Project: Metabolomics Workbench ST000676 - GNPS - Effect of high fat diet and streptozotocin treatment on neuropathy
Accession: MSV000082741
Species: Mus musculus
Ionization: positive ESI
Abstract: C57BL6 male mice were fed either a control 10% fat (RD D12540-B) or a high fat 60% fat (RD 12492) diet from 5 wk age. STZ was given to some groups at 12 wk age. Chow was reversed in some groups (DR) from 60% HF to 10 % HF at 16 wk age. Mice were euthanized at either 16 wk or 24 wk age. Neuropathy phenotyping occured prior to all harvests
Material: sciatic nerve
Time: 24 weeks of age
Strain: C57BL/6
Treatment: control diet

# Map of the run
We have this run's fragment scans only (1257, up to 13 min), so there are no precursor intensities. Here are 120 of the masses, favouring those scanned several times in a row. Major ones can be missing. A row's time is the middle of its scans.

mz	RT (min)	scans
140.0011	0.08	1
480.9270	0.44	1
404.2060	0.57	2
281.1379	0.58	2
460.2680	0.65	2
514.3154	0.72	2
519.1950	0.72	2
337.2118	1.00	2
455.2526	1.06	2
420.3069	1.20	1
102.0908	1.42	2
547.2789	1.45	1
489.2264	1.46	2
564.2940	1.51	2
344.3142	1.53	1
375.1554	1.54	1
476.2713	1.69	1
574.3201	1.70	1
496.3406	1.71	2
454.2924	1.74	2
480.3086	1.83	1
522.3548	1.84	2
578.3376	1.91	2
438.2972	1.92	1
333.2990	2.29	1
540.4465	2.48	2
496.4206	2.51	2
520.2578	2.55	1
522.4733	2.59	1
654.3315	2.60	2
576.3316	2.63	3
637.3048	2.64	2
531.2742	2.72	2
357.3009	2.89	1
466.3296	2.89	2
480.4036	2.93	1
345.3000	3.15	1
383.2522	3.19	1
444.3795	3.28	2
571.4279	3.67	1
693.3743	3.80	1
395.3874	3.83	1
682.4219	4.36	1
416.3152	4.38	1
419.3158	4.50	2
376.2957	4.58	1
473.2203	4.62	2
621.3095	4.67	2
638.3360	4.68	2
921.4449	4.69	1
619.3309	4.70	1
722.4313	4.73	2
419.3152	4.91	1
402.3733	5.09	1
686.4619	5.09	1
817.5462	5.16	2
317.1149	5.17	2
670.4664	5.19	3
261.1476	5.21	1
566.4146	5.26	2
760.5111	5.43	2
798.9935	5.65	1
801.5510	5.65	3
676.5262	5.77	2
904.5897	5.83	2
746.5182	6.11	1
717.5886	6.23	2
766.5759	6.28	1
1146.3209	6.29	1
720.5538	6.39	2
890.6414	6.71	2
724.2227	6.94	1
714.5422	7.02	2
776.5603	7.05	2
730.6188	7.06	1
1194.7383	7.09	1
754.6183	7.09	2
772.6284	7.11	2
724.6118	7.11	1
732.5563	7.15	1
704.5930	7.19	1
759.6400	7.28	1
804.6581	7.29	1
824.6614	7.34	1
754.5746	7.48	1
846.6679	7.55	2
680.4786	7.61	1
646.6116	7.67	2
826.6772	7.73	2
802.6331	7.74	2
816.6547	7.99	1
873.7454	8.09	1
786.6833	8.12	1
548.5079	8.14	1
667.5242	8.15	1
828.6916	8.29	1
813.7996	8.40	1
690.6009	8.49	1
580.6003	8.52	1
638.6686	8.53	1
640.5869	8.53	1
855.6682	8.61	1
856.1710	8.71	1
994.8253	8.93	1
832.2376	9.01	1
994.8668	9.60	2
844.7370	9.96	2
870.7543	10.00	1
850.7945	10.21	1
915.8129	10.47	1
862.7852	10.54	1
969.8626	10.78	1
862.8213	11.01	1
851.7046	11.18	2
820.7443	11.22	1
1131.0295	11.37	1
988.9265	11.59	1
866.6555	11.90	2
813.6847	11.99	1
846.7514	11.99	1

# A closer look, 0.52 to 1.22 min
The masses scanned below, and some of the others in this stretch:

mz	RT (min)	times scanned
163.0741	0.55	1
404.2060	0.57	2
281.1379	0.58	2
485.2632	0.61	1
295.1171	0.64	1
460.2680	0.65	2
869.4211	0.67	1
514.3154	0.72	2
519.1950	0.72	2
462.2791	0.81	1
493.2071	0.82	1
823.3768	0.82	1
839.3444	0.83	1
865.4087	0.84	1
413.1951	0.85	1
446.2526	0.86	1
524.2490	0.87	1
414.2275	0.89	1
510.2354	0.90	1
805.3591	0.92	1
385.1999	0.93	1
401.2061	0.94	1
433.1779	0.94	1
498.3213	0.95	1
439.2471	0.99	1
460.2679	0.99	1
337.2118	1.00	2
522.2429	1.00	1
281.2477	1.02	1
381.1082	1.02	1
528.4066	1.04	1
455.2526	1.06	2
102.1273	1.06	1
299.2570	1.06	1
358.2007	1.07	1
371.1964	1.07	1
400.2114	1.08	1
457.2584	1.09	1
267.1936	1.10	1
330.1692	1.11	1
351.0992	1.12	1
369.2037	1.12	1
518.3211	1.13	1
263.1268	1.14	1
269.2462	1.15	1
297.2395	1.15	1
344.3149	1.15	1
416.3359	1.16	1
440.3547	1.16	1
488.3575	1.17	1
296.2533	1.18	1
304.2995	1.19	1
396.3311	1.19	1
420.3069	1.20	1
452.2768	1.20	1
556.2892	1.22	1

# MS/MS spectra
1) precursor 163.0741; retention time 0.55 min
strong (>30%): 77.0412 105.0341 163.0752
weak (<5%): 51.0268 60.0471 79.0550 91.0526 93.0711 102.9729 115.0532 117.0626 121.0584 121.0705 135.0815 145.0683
Best ion formula, uncertain: C10H11O2+. Possibly formed in the source.
Assigned peaks: 163.0752: precursor; 105.0341: C7H5O+ loss of C3H6O

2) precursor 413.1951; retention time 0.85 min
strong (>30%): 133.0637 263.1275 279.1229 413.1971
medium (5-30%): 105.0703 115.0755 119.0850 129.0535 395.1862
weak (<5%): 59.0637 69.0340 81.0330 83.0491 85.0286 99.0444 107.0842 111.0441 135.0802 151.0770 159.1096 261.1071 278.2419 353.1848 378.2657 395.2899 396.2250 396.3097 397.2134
The ion is C24H29O6+.
Assigned peaks: 413.1971: precursor; 395.1862: C24H27O5+ loss of H2O; 279.1229: C15H19O5+; 263.1275: C15H19O4+; 133.0637: C9H9O+; 129.0535: C6H9O3+; 119.0850: C9H11+; 115.0755: C6H11O2+; 111.0441: C6H7O2+; 105.0703: C8H9+

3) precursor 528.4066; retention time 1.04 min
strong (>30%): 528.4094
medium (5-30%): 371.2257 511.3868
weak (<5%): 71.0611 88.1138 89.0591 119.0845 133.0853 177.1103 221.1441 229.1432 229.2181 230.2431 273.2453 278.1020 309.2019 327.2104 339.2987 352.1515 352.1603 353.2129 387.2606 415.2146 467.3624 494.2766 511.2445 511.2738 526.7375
Best ion formula, uncertain: C26H58NO9+. This scan alone may not settle the call.

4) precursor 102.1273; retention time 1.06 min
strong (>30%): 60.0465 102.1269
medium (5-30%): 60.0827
Best ion formula, uncertain: C6H16N+.

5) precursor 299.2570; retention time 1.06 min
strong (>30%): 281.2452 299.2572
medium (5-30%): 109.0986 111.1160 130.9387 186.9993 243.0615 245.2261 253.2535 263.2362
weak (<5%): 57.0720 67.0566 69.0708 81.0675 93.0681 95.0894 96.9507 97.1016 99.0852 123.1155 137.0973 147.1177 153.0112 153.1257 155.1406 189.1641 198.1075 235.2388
Likely formula C18H34O3 ([M+H]+, ion C18H35O3+). This scan alone may not settle the call.
Chance of each structure for C18H34O3 [M+H]+: 10-Oxooctadecanoic acid, CCCCCCCCC(=O)CCCCCCCCC(=O)O 12%; 12-Oxooctadecanoic acid, CCCCCCC(=O)CCCCCCCCCCC(=O)O 6%; 4-Oxooctadecanoic acid, CCCCCCCCCCCCCCC(=O)CCC(=O)O 3%; none of these 79%
Assigned peaks: 299.2572: precursor; 281.2452: C18H33O2+ loss of H2O; 263.2362: C18H31O+ loss of 2 H2O; 253.2535: C17H33O+ loss of CH2O2; 245.2261: C18H29+ loss of 3 H2O; 111.1160: C8H15+

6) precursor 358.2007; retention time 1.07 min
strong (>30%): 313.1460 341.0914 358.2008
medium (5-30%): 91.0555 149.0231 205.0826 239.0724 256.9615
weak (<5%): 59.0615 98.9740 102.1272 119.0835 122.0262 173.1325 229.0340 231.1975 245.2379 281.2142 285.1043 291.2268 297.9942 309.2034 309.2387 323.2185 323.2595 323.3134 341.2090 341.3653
Best ion formula, uncertain: C21H28NO4+. The call may need more than this one scan.

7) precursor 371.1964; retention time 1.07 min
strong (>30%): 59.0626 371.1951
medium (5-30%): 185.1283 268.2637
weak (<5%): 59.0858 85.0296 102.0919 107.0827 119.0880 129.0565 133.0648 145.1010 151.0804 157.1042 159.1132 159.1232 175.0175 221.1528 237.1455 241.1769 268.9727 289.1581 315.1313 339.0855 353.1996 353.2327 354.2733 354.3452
The ion is C21H27N2O4+. Another ion of the same compound would help confirm this.

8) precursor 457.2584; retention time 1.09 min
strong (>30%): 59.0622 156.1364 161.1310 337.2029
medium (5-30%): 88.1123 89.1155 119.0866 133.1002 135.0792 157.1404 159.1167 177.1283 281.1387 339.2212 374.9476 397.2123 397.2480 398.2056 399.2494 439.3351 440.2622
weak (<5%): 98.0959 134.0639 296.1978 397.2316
Best ion formula, uncertain: C27H37O6+. Another ion of the same compound would help confirm this.

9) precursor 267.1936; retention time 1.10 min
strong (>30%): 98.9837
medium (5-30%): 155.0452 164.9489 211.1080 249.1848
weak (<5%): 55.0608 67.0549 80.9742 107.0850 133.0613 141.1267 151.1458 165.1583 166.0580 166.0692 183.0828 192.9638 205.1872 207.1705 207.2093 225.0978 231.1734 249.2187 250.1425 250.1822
Best ion formula, uncertain: C16H27O3+. The call may need more than this one scan. Some main peaks are unassigned, so the spectrum may be mixed.

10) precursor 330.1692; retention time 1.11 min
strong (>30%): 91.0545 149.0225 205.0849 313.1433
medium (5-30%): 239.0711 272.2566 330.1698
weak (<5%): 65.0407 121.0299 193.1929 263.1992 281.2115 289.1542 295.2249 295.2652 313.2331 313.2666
Benzyl butyl phthalate, CCCCOC(=O)c1ccccc1C(=O)OCc1ccccc1 or a close isomer (C19H20O4, [M+NH4]+). Class: Benzene and substituted derivatives.
Assigned peaks: 330.1698: precursor; 313.1433: C19H21O4+ loss of NH3; 205.0849: C12H13O3+; 149.0225: C8H5O3+; 91.0545: C7H7+

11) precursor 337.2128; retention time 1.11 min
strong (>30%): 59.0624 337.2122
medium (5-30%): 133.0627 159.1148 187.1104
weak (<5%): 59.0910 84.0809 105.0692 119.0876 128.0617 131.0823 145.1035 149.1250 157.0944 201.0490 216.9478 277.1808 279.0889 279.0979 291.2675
Appears at about the same time as scan 5, and the two masses fit one molecule, C18H34O3, as [M+H]+ there and [M+K]+ here. The ion is then C18H34KO3+.

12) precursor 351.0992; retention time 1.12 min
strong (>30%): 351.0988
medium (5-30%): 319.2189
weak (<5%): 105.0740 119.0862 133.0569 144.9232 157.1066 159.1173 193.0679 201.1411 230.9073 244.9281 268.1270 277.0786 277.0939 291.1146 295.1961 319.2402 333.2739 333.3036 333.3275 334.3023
Elutes with scan 10, and the two masses fit one molecule, C19H20O4, as [M+NH4]+ there and [M+K]+ here. That would make the ion C19H20KO4+.

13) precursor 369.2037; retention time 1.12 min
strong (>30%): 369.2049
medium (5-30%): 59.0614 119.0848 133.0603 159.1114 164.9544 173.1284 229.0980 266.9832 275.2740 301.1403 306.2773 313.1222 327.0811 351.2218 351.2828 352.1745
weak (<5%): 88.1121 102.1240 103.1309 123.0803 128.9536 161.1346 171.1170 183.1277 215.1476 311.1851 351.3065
The ion is C23H29O4+. This scan alone may not settle the call.

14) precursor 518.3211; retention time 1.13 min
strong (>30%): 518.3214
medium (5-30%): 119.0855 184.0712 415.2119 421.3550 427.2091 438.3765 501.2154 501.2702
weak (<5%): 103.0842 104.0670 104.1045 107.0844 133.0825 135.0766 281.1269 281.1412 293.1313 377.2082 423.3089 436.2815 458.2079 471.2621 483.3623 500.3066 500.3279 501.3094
Best ion formula, uncertain: C24H50NNaO7P+.

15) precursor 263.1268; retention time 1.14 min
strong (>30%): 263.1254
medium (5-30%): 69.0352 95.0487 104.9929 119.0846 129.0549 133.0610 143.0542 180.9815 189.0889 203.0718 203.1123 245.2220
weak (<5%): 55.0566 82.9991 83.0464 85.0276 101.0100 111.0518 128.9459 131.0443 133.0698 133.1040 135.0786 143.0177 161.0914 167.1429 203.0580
The ion is C15H19O4+. This scan alone may not settle the call.

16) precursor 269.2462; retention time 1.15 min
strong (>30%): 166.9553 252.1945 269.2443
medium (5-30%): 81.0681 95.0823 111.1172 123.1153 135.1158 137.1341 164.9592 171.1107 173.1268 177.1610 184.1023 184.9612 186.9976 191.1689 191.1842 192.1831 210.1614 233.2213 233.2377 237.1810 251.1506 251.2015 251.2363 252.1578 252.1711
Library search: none. No formula scored well. Losses from the precursor: H2O to 251.2363. Small ions: 111.1172 C8H15+.

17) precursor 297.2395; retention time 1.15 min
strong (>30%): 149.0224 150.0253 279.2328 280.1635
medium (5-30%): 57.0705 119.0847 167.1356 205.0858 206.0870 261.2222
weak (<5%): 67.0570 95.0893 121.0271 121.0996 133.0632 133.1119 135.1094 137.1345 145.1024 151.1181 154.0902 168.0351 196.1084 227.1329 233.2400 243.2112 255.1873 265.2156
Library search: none. No formula scored well. Small ions: 57.0705 C4H9+.

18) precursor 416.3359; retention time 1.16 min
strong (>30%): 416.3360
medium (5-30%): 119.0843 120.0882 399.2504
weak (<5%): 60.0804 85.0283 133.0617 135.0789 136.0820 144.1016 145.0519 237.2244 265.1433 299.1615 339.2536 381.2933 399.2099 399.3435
The ion is C23H46NO5+.

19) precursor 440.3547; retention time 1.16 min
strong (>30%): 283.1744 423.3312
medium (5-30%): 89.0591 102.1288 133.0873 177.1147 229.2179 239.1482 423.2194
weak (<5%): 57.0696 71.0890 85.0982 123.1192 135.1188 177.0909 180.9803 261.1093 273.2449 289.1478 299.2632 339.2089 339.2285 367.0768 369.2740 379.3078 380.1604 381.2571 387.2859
[M+NH4]+ of C22H46O7; a weak lead is CCCCCCCCCCOCCOCCOCCOCCOCCOCCO or something close to it.
Assigned peaks: 423.3312: C22H47O7+ loss of NH3; 283.1744: C12H27O7+; 239.1482: C10H23O6+; 89.0591: C4H9O2+

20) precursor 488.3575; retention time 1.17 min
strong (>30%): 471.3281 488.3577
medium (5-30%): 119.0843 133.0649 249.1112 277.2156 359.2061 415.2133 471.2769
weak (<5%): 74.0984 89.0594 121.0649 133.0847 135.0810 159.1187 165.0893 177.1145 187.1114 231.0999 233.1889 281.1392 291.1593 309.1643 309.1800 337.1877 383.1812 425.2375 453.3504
Likely CC(C)(C)CC(C)(C)c1ccc(OCCOCCOCCOCCOCCOCCO)cc1 (C26H46O7, [M+NH4]+).
Chance of each structure for C26H46O7 [M+NH4]+: CC(C)(C)CC(C)(C)c1ccc(OCCOCCOCCOCCOCCOCCO)cc1 76%; none of these 24%
Assigned peaks: 488.3577: precursor; 471.3281: C26H47O7+ loss of NH3; 359.2061: C18H31O7+ (*c1ccc(OCCOCCOCCOCCOCCOCCO)cc1); 249.1112: C14H17O4+; 233.1889: C16H25O+ (*CCOc1ccc(C(C)(C)CC(C)(C)C)cc1); 231.0999: C14H15O3+; 187.1114: C13H15O+; 135.0810: C9H11O+; 133.0649: C9H9O+; 121.0649: C8H9O+; 119.0843: C9H11+

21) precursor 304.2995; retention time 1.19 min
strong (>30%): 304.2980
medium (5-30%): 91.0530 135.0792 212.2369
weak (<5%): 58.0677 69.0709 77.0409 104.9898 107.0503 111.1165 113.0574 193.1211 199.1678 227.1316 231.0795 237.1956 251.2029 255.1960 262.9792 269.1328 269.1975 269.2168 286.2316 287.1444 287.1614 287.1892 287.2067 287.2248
Best ion formula, uncertain: C21H38N+. This scan alone may not settle the call.

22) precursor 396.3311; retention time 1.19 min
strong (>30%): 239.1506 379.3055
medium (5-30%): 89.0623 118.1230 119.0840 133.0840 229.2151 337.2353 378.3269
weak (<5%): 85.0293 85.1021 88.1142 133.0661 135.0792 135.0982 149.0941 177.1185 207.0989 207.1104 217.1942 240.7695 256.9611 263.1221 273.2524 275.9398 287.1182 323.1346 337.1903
Likely formula C20H42O6 ([M+NH4]+, ion C20H46NO6+). This scan alone may not settle the call.
Chance of each structure for C20H42O6 [M+NH4]+: 2-[2-[2-[2-(2-decoxyethoxy)ethoxy]ethoxy]ethoxy]ethanol, CCCCCCCCCCOCCOCCOCCOCCOCCO 34%; none of these 66%
Assigned peaks: 379.3055: C20H43O6+ loss of NH3

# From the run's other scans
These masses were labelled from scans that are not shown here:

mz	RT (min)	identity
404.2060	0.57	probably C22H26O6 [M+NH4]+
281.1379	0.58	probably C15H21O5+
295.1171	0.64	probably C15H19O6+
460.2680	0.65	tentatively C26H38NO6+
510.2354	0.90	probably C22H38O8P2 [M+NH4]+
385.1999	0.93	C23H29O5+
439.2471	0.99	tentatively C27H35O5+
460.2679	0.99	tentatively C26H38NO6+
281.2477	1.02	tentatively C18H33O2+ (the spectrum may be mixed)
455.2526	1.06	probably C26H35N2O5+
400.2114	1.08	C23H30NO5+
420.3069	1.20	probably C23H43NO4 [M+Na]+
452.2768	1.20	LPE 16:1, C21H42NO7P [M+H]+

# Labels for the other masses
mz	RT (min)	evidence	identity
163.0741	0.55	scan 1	tentatively C10H11O2+
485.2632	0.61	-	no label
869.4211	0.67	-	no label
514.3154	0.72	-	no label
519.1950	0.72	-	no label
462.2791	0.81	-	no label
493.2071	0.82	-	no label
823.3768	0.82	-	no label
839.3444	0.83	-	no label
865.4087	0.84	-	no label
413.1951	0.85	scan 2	C24H29O6+
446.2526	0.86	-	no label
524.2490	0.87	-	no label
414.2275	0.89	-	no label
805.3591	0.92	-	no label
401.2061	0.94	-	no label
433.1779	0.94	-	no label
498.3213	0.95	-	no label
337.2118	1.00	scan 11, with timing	probably [M+K]+ of the molecule that gives 299.2570 (C18H34O3)
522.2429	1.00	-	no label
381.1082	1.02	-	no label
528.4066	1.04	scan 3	tentatively C26H58NO9+
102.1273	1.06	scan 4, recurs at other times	tentatively C6H16N+ (perhaps background, or a peak's tail)
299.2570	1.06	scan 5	probably C18H34O3 [M+H]+
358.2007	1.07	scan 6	tentatively C21H28NO4+
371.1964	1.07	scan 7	probably C21H27N2O4+
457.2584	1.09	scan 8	tentatively C27H37O6+
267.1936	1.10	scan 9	tentatively C16H27O3+ (the spectrum may be mixed)
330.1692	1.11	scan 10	Benzyl butyl phthalate or an isomer, C19H20O4 [M+NH4]+, usually a lab contaminant
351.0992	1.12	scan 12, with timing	probably [M+K]+ of the molecule that gives 330.1692 (Benzyl butyl phthalate or an isomer), usually a lab contaminant
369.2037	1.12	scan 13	probably C23H29O4+
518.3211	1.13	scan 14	tentatively C24H50NNaO7P+
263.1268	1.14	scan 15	probably C15H19O4+
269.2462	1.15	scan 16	no label
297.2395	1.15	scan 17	no label
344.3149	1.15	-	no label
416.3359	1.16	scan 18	probably C23H46NO5+
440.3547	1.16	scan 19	tentatively CCCCCCCCCCOCCOCCOCCOCCOCCOCCO or an isomer, C22H46O7 [M+NH4]+, usually a lab contaminant
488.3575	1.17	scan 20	likely CC(C)(C)CC(C)(C)c1ccc(OCCOCCOCCOCCOCCOCCO)cc1, C26H46O7 [M+NH4]+, usually a lab contaminant
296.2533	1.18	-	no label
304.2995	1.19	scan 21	tentatively C21H38N+
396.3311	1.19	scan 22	probably C20H42O6 [M+NH4]+
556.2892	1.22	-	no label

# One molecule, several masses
- At 1.06 min, 2 masses probably come from one molecule, C18H34O3: 299.2570 [M+H]+ and 337.2118 [M+K]+.
- At 1.11 min, 2 masses probably come from one molecule, Benzyl butyl phthalate or an isomer (C19H20O4), usually a lab contaminant: 330.1692 [M+NH4]+ and 351.0992 [M+K]+.